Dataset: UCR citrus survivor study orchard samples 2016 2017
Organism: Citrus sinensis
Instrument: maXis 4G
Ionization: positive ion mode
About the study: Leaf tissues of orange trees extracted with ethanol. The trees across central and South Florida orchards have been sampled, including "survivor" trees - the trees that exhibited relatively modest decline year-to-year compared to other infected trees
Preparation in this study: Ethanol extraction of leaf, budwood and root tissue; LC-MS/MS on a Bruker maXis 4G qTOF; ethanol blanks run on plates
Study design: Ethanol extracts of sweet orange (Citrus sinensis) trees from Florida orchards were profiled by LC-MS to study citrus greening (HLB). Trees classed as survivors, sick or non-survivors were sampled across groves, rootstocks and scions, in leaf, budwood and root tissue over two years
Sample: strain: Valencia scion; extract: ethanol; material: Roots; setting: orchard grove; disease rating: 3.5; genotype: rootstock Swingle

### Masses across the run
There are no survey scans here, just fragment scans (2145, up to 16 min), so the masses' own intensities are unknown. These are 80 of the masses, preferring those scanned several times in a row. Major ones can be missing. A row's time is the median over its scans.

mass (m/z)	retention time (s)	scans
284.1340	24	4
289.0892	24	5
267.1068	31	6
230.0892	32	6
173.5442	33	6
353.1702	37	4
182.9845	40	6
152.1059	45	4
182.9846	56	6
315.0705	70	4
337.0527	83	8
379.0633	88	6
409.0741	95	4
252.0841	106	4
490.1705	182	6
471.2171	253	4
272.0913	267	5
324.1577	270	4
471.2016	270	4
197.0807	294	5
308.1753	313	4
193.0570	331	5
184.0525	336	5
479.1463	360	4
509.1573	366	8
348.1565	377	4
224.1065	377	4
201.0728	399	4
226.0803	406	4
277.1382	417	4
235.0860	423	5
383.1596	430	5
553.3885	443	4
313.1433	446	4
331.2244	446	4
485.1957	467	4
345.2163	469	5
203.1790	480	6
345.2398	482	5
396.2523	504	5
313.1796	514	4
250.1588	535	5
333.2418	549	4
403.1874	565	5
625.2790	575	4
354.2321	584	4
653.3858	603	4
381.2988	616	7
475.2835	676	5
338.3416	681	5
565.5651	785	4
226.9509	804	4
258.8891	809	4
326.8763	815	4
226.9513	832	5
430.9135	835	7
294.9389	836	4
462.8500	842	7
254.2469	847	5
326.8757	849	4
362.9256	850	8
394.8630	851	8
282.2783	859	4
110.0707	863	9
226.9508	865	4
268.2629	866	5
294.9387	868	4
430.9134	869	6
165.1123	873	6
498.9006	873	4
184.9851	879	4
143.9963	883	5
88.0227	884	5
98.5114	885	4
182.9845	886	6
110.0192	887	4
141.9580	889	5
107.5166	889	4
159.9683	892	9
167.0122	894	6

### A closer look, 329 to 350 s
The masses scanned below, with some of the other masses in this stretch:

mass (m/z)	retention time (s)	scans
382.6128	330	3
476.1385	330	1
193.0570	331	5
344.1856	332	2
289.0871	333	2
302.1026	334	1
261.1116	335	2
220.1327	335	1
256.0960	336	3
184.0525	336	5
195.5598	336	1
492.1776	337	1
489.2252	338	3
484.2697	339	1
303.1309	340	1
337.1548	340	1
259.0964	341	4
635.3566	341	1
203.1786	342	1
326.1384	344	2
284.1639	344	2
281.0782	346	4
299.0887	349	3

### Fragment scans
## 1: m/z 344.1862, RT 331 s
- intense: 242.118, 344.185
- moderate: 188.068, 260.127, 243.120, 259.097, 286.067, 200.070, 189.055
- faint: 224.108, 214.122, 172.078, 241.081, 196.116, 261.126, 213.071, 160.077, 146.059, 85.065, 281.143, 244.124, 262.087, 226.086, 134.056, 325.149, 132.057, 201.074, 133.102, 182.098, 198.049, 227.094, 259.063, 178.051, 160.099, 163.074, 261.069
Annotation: Composition C20H26NO4+; not identified further. (p = 1.00). Likely class: Quinolines and derivatives.
Peaks:
- 188.068: C11H10NO2+
- 189.055: C11H9O3+
- 200.070: C12H10NO2+
- 242.118: C15H16NO2+
- 260.127: C15H18NO3+ loss of C5H8O
- 344.185: C20H26NO4+ (precursor)

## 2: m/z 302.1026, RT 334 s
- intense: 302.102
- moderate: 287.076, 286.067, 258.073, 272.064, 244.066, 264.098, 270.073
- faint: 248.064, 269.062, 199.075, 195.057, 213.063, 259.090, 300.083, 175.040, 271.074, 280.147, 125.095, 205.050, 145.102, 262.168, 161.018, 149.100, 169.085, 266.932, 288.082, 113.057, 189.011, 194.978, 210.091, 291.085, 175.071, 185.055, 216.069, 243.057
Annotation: Composition C16H16NO5+; not identified further. A better scan would help confirm this.

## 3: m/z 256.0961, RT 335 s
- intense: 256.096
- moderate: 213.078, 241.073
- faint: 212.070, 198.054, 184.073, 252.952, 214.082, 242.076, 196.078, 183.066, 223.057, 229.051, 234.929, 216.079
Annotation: Ion C15H14NO3+, likely [M+H]+ of C15H13NO3; structure open. (p = 0.98).
Peaks:
- 198.054: C12H8NO2+ loss of C3H6O
- 212.070: C13H10NO2+ loss of C2H4O
- 256.096: C15H14NO3+ (precursor)

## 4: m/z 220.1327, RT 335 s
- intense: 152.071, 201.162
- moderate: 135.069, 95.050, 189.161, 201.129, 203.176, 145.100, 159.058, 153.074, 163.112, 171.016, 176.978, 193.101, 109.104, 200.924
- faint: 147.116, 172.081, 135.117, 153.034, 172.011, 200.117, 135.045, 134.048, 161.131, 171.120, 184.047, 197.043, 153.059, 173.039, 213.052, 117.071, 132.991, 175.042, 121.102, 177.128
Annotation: Composition C13H18NO2+; not identified further. A better scan would help confirm this. (p = 0.93).
Peaks:
- 135.045: C8H7O2+ loss of C5H11N
- 135.117: C10H15+ loss of C3H3NO2
- 145.100: C11H13+ loss of C2H5NO2
- 147.116: C11H15+ loss of C2H3NO2
- 152.071: C8H10NO2+ loss of C5H8
- 161.131: C12H17+ loss of CHNO2
- 163.112: C11H15O+ loss of C2H3NO

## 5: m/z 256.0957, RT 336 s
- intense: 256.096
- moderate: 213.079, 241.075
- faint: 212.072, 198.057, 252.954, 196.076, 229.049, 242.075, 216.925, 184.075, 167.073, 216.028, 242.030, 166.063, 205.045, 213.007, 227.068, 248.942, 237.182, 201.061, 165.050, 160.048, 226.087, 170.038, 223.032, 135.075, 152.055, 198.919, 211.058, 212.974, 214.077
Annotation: Composition C15H14NO3+; not identified further. A better scan would help confirm this.

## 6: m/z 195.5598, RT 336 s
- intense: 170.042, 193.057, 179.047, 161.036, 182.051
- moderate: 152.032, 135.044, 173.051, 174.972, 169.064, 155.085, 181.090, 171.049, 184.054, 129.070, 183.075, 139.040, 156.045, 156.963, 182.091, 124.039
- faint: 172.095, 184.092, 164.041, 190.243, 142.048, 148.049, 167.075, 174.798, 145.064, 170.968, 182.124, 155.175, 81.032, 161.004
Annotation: Unassigned.

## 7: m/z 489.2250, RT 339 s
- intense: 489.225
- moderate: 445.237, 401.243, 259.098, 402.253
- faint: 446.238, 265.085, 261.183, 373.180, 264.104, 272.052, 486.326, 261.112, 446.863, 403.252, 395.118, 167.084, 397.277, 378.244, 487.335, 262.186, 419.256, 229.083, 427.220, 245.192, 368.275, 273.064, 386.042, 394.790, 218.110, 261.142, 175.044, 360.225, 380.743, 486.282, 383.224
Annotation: Ion C28H34NaO6+, likely [M+Na]+ of C28H34O6; structure open. A better scan would help confirm this. (p = 0.81).
Peaks:
- 167.084: C13H11+
- 261.112: C15H17O4+
- 265.085: C17H13O3+
- 373.180: C25H25O3+
- 427.220: C27H32NaO3+ loss of CH2O3
- 445.237: C27H34NaO4+ loss of CO2
- 489.225: C28H34NaO6+ (precursor)

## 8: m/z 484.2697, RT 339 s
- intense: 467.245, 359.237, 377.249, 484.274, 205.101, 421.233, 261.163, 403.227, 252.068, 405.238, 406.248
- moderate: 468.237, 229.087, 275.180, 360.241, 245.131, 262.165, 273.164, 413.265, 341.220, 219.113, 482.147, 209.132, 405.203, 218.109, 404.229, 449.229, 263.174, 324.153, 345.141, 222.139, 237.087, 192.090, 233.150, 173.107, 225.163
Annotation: Comes out with scan 7, and the two masses fit one molecule, C28H34O6, as [M+Na]+ there and [M+NH4]+ here. From this scan alone: Tentative formulas, best first: C28H38NO6+, score 0.69. Top candidate: [M+NH4]+ of C28H34O6. If C28H38NO6+: peaks explained: 468.237 C27H34NO6+, 467.245 C28H35O6+, 449.229 C28H33O5+, 421.233 C27H33O4+, 413.265 C26H37O4+, 405.238 C27H33O3+, 405.203 C26H29O4+, 403.227 C27H31O3+, 377.249 C26H33O2+, 359.237 C26H31O+, 275.180 C21H23+, 273.164 C21H21+, 261.163 C20H21+, 245.131 C19H17+, 225.163 C17H21+, 209.132 C16H17+, 205.101 C16H13+. Losses from the precursor: H2O + NH3 to 449.229.

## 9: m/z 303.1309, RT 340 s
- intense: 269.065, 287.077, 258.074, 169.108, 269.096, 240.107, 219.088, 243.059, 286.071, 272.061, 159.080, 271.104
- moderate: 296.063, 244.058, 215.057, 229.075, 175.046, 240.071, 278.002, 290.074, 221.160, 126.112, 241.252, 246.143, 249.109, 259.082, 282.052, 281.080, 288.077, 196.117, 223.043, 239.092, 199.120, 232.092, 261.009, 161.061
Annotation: Losses from the precursor: CH4O to 271.104, C3H9N to 244.058.

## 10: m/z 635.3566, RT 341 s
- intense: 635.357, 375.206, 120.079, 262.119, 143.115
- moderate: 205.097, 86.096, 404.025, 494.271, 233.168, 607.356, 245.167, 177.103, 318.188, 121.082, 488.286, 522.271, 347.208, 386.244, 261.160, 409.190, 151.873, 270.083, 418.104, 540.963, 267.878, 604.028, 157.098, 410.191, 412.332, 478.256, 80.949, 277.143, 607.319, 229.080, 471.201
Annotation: Best ion formula, uncertain: C34H47N6O6+. (p = 0.57).
Chance of each structure for C34H46N6O6 [M+H]+:
- CC(C)CC1NC(=O)CNC(=O)C(CC(C)C)NC(=O)C(Cc2ccccc2)NC(=O)CNC(=O)C(Cc2ccccc2)NC1=O 0.37
- none of these 0.63
Peaks:
- 86.096: C5H12N+
- 120.079: C8H10N+
- 205.097: C11H13N2O2+
- 229.080: C9H13N2O5+
- 261.160: C15H21N2O2+
- 270.083: C9H12N5O5+
- 318.188: C15H28NO6+
- 375.206: C24H27N2O2+
- 410.191: C24H28NO5+
- 412.332: C26H42N3O+
- 478.256: C29H36NO5+
- 607.319: C32H43N6O6+ loss of C2H4
- 607.356: C33H47N6O5+ loss of CO
- 635.357: C34H47N6O6+ (precursor)

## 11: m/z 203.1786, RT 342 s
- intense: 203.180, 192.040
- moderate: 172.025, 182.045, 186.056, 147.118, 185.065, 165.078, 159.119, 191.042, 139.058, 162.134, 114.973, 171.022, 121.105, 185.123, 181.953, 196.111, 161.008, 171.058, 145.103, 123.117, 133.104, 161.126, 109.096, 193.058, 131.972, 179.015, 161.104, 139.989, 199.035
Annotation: Composition C15H23+; not identified further. A better scan would help confirm this. Some main peaks are unassigned, so the spectrum may be mixed.

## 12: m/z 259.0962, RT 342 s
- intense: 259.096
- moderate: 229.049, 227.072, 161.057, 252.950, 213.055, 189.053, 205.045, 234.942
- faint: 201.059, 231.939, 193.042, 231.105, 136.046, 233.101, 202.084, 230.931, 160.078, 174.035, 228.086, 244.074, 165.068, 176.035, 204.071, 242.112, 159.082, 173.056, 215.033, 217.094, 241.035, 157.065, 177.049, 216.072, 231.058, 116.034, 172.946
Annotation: Composition C15H15O4+; not identified further.

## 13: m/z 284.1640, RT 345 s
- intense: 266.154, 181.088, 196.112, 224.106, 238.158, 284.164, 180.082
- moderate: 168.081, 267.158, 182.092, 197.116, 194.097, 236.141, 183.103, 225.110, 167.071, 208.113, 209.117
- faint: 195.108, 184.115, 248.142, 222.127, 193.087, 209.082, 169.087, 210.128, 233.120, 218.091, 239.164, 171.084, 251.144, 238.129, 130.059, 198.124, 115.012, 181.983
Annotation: Ion C18H22NO2+, likely [M+H]+ of C18H21NO2; structure open. (p = 0.90).
Peaks:
- 168.081: C12H10N+
- 194.097: C14H12N+ loss of C4H10O2
- 196.112: C14H14N+ loss of C4H8O2
- 208.113: C15H14N+ loss of C3H8O2
- 222.127: C16H16N+ loss of C2H6O2
- 224.106: C15H14NO+ loss of C3H8O
- 236.141: C17H18N+ loss of CH4O2
- 238.158: C17H20N+ loss of CH2O2
- 248.142: C18H18N+ loss of 2 H2O
- 266.154: C18H20NO+ loss of H2O
- 284.164: C18H22NO2+ (precursor)

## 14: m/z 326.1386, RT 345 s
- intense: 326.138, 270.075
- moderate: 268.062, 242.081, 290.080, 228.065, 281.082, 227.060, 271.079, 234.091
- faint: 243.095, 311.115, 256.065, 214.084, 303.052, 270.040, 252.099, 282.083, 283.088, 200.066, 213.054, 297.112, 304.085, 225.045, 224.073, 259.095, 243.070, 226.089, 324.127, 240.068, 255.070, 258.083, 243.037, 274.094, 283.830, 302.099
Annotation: Ion C19H20NO4+, likely [M+H]+ of C19H19NO4; structure open. (p = 0.90).
Chance of each structure for C19H19NO4 [M+H]+:
- Glycocitrine-I, CC(C)=CCc1c(O)cc(O)c2c(=O)c3cccc(O)c3n(C)c12 0.06
- Buxifoliadine C, COc1cc2[nH]c3c(O)cccc3c(=O)c2c(O)c1CC=C(C)C 0.05
- none of these 0.89
Peaks:
- 213.054: C13H9O3+
- 214.084: C13H12NO2+
- 228.065: C13H10NO3+ loss of C6H10O
- 234.091: C16H12NO+ loss of C3H8O3
- 242.081: C14H12NO3+ loss of C5H8O
- 252.099: C16H14NO2+ loss of C3H6O2
- 259.095: C15H15O4+ loss of C4H5N
- 270.075: C15H12NO4+ loss of C4H8
- 281.082: C17H13O4+ loss of C2H7N
- 297.112: C18H17O4+ loss of CH3N
- 326.138: C19H20NO4+ (precursor)

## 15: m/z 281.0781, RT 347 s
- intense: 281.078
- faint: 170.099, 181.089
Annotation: Best ion formula, uncertain: C15H14NaO4+. A better scan would help confirm this.

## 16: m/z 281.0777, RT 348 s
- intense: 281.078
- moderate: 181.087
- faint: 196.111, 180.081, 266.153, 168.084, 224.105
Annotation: Best ion formula, uncertain: C15H14NaO4+. A better scan would help confirm this.

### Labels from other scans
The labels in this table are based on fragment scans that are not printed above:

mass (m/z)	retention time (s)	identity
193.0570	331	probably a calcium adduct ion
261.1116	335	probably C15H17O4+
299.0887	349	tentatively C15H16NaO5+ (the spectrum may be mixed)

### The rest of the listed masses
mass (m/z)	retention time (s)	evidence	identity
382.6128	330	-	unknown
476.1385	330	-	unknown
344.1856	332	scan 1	C20H26NO4+
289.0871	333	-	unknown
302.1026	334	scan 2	probably C16H16NO5+
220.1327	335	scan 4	probably C13H18NO2+
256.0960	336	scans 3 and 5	probably C15H13NO3 [M+H]+
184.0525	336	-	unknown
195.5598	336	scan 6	unknown
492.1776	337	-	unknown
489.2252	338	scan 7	probably C28H34O6 [M+Na]+
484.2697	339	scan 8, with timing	probably [M+NH4]+ of the molecule that gives 489.2252 (C28H34O6)
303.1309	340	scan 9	unknown
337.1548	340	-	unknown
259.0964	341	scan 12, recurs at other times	probably C15H15O4+ (perhaps background, or a peak's tail)
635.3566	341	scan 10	tentatively C34H47N6O6+
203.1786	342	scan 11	probably C15H23+ (the spectrum may be mixed)
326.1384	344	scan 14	probably C19H19NO4 [M+H]+
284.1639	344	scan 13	probably C18H21NO2 [M+H]+
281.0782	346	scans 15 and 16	tentatively C15H14NaO4+

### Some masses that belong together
- At 338 s, 2 masses probably come from one molecule, C28H34O6: 489.2252 [M+Na]+ and 484.2697 [M+NH4]+.